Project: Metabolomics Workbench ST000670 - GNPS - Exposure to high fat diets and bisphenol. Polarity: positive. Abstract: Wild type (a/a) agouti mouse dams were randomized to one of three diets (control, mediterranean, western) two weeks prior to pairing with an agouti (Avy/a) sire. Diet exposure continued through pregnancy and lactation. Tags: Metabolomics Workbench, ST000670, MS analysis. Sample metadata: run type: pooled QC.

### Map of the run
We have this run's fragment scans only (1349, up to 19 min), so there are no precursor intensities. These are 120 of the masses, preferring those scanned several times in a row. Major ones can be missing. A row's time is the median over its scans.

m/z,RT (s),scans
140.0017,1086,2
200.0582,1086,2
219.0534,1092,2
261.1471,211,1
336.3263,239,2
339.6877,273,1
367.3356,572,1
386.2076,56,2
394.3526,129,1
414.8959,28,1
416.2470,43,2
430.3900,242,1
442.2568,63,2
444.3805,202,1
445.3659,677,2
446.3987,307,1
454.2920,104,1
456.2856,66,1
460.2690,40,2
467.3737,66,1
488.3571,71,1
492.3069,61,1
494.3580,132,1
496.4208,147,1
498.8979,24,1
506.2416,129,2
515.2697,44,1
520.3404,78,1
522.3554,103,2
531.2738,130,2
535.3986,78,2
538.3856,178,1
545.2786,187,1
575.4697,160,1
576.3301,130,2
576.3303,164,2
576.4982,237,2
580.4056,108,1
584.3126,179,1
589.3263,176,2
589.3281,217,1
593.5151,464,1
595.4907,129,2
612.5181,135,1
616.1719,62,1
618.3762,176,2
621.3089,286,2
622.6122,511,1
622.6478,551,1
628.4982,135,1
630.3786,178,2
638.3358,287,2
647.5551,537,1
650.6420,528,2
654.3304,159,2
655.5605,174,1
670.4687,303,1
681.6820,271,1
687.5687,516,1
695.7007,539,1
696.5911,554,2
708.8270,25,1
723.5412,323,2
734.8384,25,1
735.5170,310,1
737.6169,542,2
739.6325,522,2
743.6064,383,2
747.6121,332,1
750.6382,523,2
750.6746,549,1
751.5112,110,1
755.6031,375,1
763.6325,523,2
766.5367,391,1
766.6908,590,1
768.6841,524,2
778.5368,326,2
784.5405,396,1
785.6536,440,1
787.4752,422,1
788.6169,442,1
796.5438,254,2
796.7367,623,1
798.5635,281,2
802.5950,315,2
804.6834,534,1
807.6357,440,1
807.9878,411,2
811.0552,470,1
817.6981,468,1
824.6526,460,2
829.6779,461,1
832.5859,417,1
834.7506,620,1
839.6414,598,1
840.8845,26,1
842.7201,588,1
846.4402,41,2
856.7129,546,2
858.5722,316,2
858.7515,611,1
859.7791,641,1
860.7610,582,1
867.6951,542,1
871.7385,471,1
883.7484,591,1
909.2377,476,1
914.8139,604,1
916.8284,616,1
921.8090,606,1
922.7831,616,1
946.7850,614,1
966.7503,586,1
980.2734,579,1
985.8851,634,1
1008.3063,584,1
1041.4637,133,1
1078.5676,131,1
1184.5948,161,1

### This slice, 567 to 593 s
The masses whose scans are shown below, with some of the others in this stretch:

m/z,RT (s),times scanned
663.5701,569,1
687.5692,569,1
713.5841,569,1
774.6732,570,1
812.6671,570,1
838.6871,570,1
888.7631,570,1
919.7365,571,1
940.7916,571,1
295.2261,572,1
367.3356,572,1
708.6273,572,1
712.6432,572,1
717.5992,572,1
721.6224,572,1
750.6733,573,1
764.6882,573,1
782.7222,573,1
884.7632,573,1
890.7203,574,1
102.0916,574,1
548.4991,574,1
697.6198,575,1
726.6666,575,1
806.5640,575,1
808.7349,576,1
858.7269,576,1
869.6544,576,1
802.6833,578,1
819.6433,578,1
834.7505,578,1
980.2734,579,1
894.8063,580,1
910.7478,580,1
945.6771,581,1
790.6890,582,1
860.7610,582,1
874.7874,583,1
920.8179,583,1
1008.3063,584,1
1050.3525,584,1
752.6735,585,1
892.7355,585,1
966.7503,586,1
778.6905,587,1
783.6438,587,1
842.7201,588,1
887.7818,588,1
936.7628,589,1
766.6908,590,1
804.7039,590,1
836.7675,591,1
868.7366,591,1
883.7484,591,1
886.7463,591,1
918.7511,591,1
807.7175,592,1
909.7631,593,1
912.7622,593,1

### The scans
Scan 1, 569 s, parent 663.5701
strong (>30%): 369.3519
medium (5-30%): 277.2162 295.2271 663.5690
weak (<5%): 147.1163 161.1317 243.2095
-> C45H75O3+; most likely C45H74O3 as [M+H]+. No structure assigned. Confidence 1.00. Class: Steroids and steroid derivatives.
Ranked candidates for C45H74O3 [M+H]+:
  CCCCCc1oc(CCCCCCC(=O)OC2CCC3(C)C(=CCC4C3CCC3(C)C(C(C)CCCC(C)C)CCC43)C2)c(C)c1C (14%)
  something else (86%)
Annotated peaks:
  663.5690 C45H75O3+ (precursor)
  369.3519 C27H45+
  295.2271 C18H31O3+
  277.2162 C18H29O2+

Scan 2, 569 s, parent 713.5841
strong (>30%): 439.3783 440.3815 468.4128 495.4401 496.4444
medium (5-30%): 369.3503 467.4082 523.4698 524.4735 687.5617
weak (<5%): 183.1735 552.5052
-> Tentative composition C47H78NaO3+. This ion alone may not settle the call. Much of the strong signal is not assigned to this ion.

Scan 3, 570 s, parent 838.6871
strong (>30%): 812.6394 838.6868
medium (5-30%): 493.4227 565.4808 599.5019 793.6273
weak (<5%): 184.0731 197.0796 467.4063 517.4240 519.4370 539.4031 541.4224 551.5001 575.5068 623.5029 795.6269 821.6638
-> Ion formula C53H92NO6+; adduct and structure open. A better scan would help confirm this.

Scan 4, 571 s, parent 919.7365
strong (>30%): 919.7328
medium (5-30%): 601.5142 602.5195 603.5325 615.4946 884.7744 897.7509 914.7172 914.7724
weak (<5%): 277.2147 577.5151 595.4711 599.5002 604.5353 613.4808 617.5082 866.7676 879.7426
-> Tentative composition C57H100NaO7+. This ion alone may not settle the call.

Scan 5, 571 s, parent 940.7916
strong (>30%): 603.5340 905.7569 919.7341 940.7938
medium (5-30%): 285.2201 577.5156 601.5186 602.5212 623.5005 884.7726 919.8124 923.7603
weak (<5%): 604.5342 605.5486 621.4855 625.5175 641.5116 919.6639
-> Tentative composition C59H106NO7+.
Annotated peaks:
  940.7938 C59H106NO7+ (precursor)
  905.7569 C59H101O6+
  884.7726 C56H102NO6+
  625.5175 C41H69O4+
  623.5005 C41H67O4+
  604.5342 C38H70NO4+
  603.5340 C39H71O4+
  601.5186 C39H69O4+
  577.5156 C37H69O4+
  285.2201 C20H29O+

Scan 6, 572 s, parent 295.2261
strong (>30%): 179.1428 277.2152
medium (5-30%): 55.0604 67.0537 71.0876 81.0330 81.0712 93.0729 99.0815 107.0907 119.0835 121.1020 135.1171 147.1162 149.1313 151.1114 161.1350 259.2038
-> Ion formula C18H31O3+; adduct and structure open. Confidence 1.00.
Annotated peaks:
  277.2152 C18H29O2+
  179.1428 C12H19O+
  151.1114 C10H15O+
  147.1162 C11H15+
  135.1171 C10H15+
  121.1020 C9H13+
  99.0815 C6H11O+
  81.0330 C5H5O+
  67.0537 C5H7+

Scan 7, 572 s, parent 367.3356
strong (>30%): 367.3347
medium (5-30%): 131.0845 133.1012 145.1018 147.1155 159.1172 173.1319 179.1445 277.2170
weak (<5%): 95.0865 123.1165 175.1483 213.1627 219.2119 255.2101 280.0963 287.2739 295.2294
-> Tentative composition C27H43+. Confidence 0.89.
Annotated peaks:
  367.3347 C27H43+ (precursor)
  287.2739 C21H35+
  255.2101 C19H27+
  219.2119 C16H27+
  213.1627 C16H21+
  175.1483 C13H19+
  173.1319 C13H17+
  159.1172 C12H15+
  145.1018 C11H13+
  133.1012 C10H13+
  131.0845 C10H11+
  123.1165 C9H15+
  95.0865 C7H11+

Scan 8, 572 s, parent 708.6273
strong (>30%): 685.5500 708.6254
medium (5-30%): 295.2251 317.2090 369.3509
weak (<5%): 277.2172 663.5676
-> C47H82NO3+; most likely C47H78O3 as [M+NH4]+. No structure assigned. Much of the strong signal is not assigned to this ion.

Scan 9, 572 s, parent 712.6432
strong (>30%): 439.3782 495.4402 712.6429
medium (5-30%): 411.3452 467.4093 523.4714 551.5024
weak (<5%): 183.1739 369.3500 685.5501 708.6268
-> Level 3: TG 40:0 | C43H82O6 | [M+NH4]+. Sum composition; the individual chains are not resolved.
Annotated peaks:
  712.6429 C43H86NO6+ (precursor)
  551.5024 C35H67O4+
  523.4714 C33H63O4+
  495.4402 C31H59O4+
  467.4093 C29H55O4+
  439.3782 C27H51O4+
  411.3452 C25H47O4+

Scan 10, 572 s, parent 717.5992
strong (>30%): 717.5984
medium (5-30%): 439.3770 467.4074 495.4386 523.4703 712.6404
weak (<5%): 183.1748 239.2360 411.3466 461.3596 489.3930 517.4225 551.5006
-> Elutes with scan 9, and the two masses fit one molecule, C43H82O6, as [M+NH4]+ there and [M+Na]+ here. The ion is then C43H82NaO6+.
Annotated peaks:
  717.5984 C43H82NaO6+ (precursor)
  517.4225 C31H58NaO4+
  461.3596 C27H50NaO4+

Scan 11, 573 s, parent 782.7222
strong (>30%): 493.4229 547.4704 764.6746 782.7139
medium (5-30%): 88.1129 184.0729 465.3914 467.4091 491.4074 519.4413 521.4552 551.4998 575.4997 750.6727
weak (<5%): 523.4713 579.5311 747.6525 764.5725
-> Tentative composition C48H96NO6+.

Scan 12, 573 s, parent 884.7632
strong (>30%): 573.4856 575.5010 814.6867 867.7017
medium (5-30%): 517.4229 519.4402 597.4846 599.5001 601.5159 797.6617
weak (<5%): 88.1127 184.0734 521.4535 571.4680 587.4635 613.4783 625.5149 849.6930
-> C56H102NO6+; most likely C56H98O6 as [M+NH4]+. No structure assigned. Confidence 0.96. Class: Glycerolipids.
Annotated peaks:
  797.6617 C51H89O6+
  601.5159 C39H69O4+
  599.5001 C39H67O4+
  597.4846 C39H65O4+
  575.5010 C37H67O4+
  573.4856 C37H65O4+
  519.4402 C33H59O4+
  517.4229 C33H57O4+

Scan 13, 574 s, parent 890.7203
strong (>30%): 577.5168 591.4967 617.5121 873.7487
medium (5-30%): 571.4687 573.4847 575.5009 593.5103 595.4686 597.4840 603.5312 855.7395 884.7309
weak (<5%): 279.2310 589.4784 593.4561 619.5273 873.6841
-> Tentative composition C57H96NO6+.
Annotated peaks:
  619.5273 C39H71O5+
  617.5121 C39H69O5+
  603.5312 C39H71O4+
  597.4840 C39H65O4+
  595.4686 C39H63O4+
  593.5103 C37H69O5+
  593.4561 C39H61O4+
  591.4967 C37H67O5+
  577.5168 C37H69O4+
  575.5009 C37H67O4+
  573.4847 C37H65O4+
  571.4687 C37H63O4+

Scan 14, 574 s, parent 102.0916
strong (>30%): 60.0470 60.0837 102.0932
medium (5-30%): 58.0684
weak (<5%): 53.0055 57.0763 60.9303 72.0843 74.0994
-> Tentative composition C5H12NO+.

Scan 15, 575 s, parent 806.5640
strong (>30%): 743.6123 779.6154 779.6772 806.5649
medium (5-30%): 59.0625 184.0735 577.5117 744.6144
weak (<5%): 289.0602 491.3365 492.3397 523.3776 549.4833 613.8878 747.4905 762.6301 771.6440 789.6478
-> Tentative composition C46H81NO8P+. A better scan would help confirm this.

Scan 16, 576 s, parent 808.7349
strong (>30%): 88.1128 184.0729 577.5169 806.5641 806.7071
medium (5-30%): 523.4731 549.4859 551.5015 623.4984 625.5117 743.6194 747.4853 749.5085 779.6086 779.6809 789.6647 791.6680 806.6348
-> Formula only (level 4): ion C50H98NO6+; adduct uncertain.
Annotated peaks:
  577.5169 C37H69O4+
  551.5015 C35H67O4+
  549.4859 C35H65O4+
  523.4731 C33H63O4+
  88.1128 C5H14N+

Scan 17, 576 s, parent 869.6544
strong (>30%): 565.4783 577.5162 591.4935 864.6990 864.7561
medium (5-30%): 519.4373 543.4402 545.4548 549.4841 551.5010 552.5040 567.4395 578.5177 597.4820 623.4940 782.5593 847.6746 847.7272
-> Tentative composition C55H90NaO6+. This ion alone may not settle the call. Confidence 0.58.
Annotated peaks:
  597.4820 C37H66NaO4+
  549.4841 C33H66NaO4+
  519.4373 C31H60NaO4+

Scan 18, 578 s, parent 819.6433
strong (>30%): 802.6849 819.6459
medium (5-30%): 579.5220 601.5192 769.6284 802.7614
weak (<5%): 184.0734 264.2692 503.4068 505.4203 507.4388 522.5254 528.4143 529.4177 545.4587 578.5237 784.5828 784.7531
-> Tentative composition C51H88NaO6+. This ion alone may not settle the call.

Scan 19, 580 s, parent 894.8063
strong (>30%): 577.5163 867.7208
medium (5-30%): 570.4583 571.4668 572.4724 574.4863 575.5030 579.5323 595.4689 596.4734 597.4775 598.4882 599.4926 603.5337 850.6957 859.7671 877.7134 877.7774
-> Ion formula C55H108NO7+; adduct and structure open. A better scan would help confirm this.

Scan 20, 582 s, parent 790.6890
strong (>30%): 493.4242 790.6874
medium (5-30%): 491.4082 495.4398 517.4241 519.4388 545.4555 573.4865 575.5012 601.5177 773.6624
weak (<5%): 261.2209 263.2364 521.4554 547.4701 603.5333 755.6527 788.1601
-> Level 3: TG 46:3 | C49H88O6 | [M+NH4]+.
Annotated peaks:
  790.6874 C49H92NO6+ (precursor)
  773.6624 C49H89O6+
  755.6527 C49H87O5+
  603.5333 C39H71O4+
  601.5177 C39H69O4+
  575.5012 C37H67O4+
  573.4865 C37H65O4+
  547.4701 C35H63O4+
  545.4555 C35H61O4+
  521.4554 C33H61O4+
  519.4388 C33H59O4+
  517.4241 C33H57O4+
  495.4398 C31H59O4+
  493.4242 C31H57O4+
  491.4082 C31H55O4+
  261.2209 C18H29O+

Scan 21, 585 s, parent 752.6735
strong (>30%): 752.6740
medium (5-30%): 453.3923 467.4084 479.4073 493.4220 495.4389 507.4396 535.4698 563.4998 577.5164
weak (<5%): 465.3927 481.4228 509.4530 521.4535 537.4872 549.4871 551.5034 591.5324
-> Level 3: TG 43:1 | C46H86O6 | [M+NH4]+. Sum composition; the individual chains are not resolved.
Annotated peaks:
  752.6740 C46H90NO6+ (precursor)
  591.5324 C38H71O4+
  577.5164 C37H69O4+
  551.5034 C35H67O4+
  549.4871 C35H65O4+
  537.4872 C34H65O4+
  535.4698 C34H63O4+
  521.4535 C33H61O4+
  507.4396 C32H59O4+
  495.4389 C31H59O4+
  481.4228 C30H57O4+
  479.4073 C30H55O4+
  467.4084 C29H55O4+
  465.3927 C29H53O4+
  453.3923 C28H53O4+

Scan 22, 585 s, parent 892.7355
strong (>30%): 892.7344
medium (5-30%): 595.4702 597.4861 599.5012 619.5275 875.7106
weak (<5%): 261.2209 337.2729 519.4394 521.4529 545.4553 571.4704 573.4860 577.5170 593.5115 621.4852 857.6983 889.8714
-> [M+NH4]+ of TG 54:8, C57H94O6 (rule-based lipid annotation).
Annotated peaks:
  892.7344 C57H98NO6+ (precursor)
  875.7106 C57H95O6+
  857.6983 C57H93O5+
  621.4852 C41H65O4+
  619.5275 C39H71O5+
  599.5012 C39H67O4+
  597.4861 C39H65O4+
  595.4702 C39H63O4+
  593.5115 C37H69O5+
  577.5170 C37H69O4+
  573.4860 C37H65O4+
  571.4704 C37H63O4+
  545.4553 C35H61O4+
  519.4394 C33H59O4+
  337.2729 C21H37O3+
  261.2209 C18H29O+

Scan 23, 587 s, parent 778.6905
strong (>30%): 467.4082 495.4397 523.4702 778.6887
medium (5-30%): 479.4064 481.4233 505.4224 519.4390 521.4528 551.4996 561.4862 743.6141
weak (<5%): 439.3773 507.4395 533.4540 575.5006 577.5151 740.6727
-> Level 3: TG 45:2 | C48H88O6 | [M+NH4]+.
Annotated peaks:
  778.6887 C48H92NO6+ (precursor)
  740.6727 C45H90NO6+
  575.5006 C37H67O4+
  561.4862 C36H65O4+
  533.4540 C34H61O4+
  523.4702 C33H63O4+
  519.4390 C33H59O4+
  507.4395 C32H59O4+
  505.4224 C32H57O4+
  495.4397 C31H59O4+
  481.4233 C30H57O4+
  467.4082 C29H55O4+
  439.3773 C27H51O4+

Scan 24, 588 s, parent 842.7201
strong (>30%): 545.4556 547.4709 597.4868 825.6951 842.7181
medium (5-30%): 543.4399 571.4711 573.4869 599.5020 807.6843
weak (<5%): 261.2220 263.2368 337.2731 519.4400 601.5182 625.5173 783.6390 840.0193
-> triacylglycerol; TG 50:5; C53H92O6; [M+NH4]+.
Annotated peaks:
  842.7181 C53H96NO6+ (precursor)
  825.6951 C53H93O6+
  807.6843 C53H91O5+
  599.5020 C39H67O4+
  597.4868 C39H65O4+
  573.4869 C37H65O4+
  571.4711 C37H63O4+
  547.4709 C35H63O4+
  545.4556 C35H61O4+
  543.4399 C35H59O4+
  261.2220 C18H29O+

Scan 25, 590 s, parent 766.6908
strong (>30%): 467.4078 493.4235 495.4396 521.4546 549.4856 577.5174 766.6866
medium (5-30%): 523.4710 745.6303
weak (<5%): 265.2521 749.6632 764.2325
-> Level 3: TG 44:1 | C47H88O6 | [M+NH4]+. Only the total of carbons and double bonds is known.
Annotated peaks:
  766.6866 C47H92NO6+ (precursor)
  749.6632 C47H89O6+
  577.5174 C37H69O4+
  549.4856 C35H65O4+
  523.4710 C33H63O4+
  521.4546 C33H61O4+
  495.4396 C31H59O4+
  493.4235 C31H57O4+
  467.4078 C29H55O4+

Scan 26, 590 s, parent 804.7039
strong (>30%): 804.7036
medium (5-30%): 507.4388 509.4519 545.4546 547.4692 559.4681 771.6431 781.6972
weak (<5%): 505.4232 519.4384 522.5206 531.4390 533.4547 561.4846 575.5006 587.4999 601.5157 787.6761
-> [M+NH4]+ of TG 47:3, C50H90O6 (rule-based lipid annotation).
Annotated peaks:
  804.7036 C50H94NO6+ (precursor)
  787.6761 C50H91O6+
  601.5157 C39H69O4+
  587.4999 C38H67O4+
  575.5006 C37H67O4+
  561.4846 C36H65O4+
  547.4692 C35H63O4+
  545.4546 C35H61O4+
  533.4547 C34H61O4+
  531.4390 C34H59O4+
  519.4384 C33H59O4+
  507.4388 C32H59O4+
  505.4232 C32H57O4+

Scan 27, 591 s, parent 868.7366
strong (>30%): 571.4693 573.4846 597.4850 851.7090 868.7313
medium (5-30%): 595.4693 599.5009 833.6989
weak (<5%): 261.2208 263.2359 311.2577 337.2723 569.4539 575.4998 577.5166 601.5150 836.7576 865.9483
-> [M+NH4]+ of TG 52:6, C55H94O6 (rule-based lipid annotation).
Annotated peaks:
  868.7313 C55H98NO6+ (precursor)
  851.7090 C55H95O6+
  833.6989 C55H93O5+
  599.5009 C39H67O4+
  597.4850 C39H65O4+
  595.4693 C39H63O4+
  575.4998 C37H67O4+
  573.4846 C37H65O4+
  571.4693 C37H63O4+
  569.4539 C37H61O4+
  337.2723 C21H37O3+
  261.2208 C18H29O+

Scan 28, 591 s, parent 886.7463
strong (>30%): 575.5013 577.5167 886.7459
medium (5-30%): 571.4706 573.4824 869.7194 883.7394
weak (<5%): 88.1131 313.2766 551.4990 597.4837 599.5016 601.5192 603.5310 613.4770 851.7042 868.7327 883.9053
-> Tentative composition C55H100NO7+.
Annotated peaks:
  886.7459 C55H100NO7+ (precursor)
  869.7194 C55H97O7+
  603.5310 C39H71O4+
  601.5192 C39H69O4+
  599.5016 C39H67O4+
  577.5167 C37H69O4+
  575.5013 C37H67O4+
  571.4706 C37H63O4+

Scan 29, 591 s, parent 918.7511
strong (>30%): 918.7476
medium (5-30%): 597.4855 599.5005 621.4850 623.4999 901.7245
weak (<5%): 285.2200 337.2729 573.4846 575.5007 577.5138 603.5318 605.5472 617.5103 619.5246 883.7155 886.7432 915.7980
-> Level 3: TG 56:9 | C59H96O6 | [M+NH4]+.
Annotated peaks:
  918.7476 C59H100NO6+ (precursor)
  901.7245 C59H97O6+
  883.7155 C59H95O5+
  623.4999 C41H67O4+
  621.4850 C41H65O4+
  617.5103 C39H69O5+
  605.5472 C39H73O4+
  603.5318 C39H71O4+
  599.5005 C39H67O4+
  597.4855 C39H65O4+
  575.5007 C37H67O4+
  573.4846 C37H65O4+
  337.2729 C21H37O3+
  285.2200 C20H29O+

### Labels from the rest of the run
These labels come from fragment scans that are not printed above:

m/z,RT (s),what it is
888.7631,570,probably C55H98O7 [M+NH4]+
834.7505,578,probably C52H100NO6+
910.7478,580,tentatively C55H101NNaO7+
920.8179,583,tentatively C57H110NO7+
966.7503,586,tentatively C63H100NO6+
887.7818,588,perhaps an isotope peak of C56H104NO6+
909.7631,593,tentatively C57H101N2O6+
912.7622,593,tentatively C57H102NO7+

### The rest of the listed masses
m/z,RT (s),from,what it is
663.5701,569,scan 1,probably C45H74O3 [M+H]+
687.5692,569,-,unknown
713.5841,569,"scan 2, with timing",probably [M+Na]+ of the molecule that gives 708.6273 (C47H78O3)
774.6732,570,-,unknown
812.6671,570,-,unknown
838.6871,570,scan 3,probably C53H92NO6+
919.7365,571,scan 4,tentatively C57H100NaO7+
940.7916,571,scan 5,tentatively C59H106NO7+
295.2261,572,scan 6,C18H31O3+
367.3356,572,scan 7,tentatively C27H43+
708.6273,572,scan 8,probably C47H78O3 [M+NH4]+ (the spectrum may be mixed)
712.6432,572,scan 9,"TG 40:0, C43H82O6 [M+NH4]+"
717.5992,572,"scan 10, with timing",probably [M+Na]+ of the molecule that gives 712.6432 (TG 40:0)
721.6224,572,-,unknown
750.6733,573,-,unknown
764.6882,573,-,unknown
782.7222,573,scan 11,tentatively C48H96NO6+
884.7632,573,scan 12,probably C56H98O6 [M+NH4]+
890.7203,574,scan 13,tentatively C57H96NO6+
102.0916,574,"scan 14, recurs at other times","tentatively C5H12NO+ (perhaps background, or a peak's tail)"
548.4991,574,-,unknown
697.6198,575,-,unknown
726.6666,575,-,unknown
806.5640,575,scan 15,tentatively C46H81NO8P+
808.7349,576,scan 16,C50H98NO6+
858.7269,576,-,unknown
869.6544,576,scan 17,tentatively C55H90NaO6+
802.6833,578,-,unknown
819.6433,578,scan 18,tentatively C51H88NaO6+
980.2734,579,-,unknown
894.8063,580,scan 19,probably C55H108NO7+
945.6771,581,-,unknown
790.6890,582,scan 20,"TG 46:3, C49H88O6 [M+NH4]+"
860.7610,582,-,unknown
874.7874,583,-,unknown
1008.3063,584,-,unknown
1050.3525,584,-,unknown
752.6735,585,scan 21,"TG 43:1, C46H86O6 [M+NH4]+"
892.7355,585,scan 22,"TG 54:8, C57H94O6 [M+NH4]+"
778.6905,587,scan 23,"TG 45:2, C48H88O6 [M+NH4]+"
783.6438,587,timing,probably [M+Na]+ of the molecule that gives 778.6905 (TG 45:2)
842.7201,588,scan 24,"TG 50:5, C53H92O6 [M+NH4]+"
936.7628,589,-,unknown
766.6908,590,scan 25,"TG 44:1, C47H88O6 [M+NH4]+"
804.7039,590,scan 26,"TG 47:3, C50H90O6 [M+NH4]+"
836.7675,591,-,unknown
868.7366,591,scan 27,"TG 52:6, C55H94O6 [M+NH4]+"
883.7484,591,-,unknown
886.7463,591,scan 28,tentatively C55H100NO7+
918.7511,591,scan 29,"TG 56:9, C59H96O6 [M+NH4]+"
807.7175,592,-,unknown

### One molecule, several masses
- At 572 s, 2 masses probably come from one molecule, C47H78O3: 708.6273 [M+NH4]+ and 713.5841 [M+Na]+.
- At 572 s, 2 masses probably come from one molecule, TG 40:0 (C43H82O6): 712.6432 [M+NH4]+ and 717.5992 [M+Na]+.
- At 587 s, 2 masses probably come from one molecule, TG 45:2 (C48H88O6): 778.6905 [M+NH4]+ and 783.6438 [M+Na]+.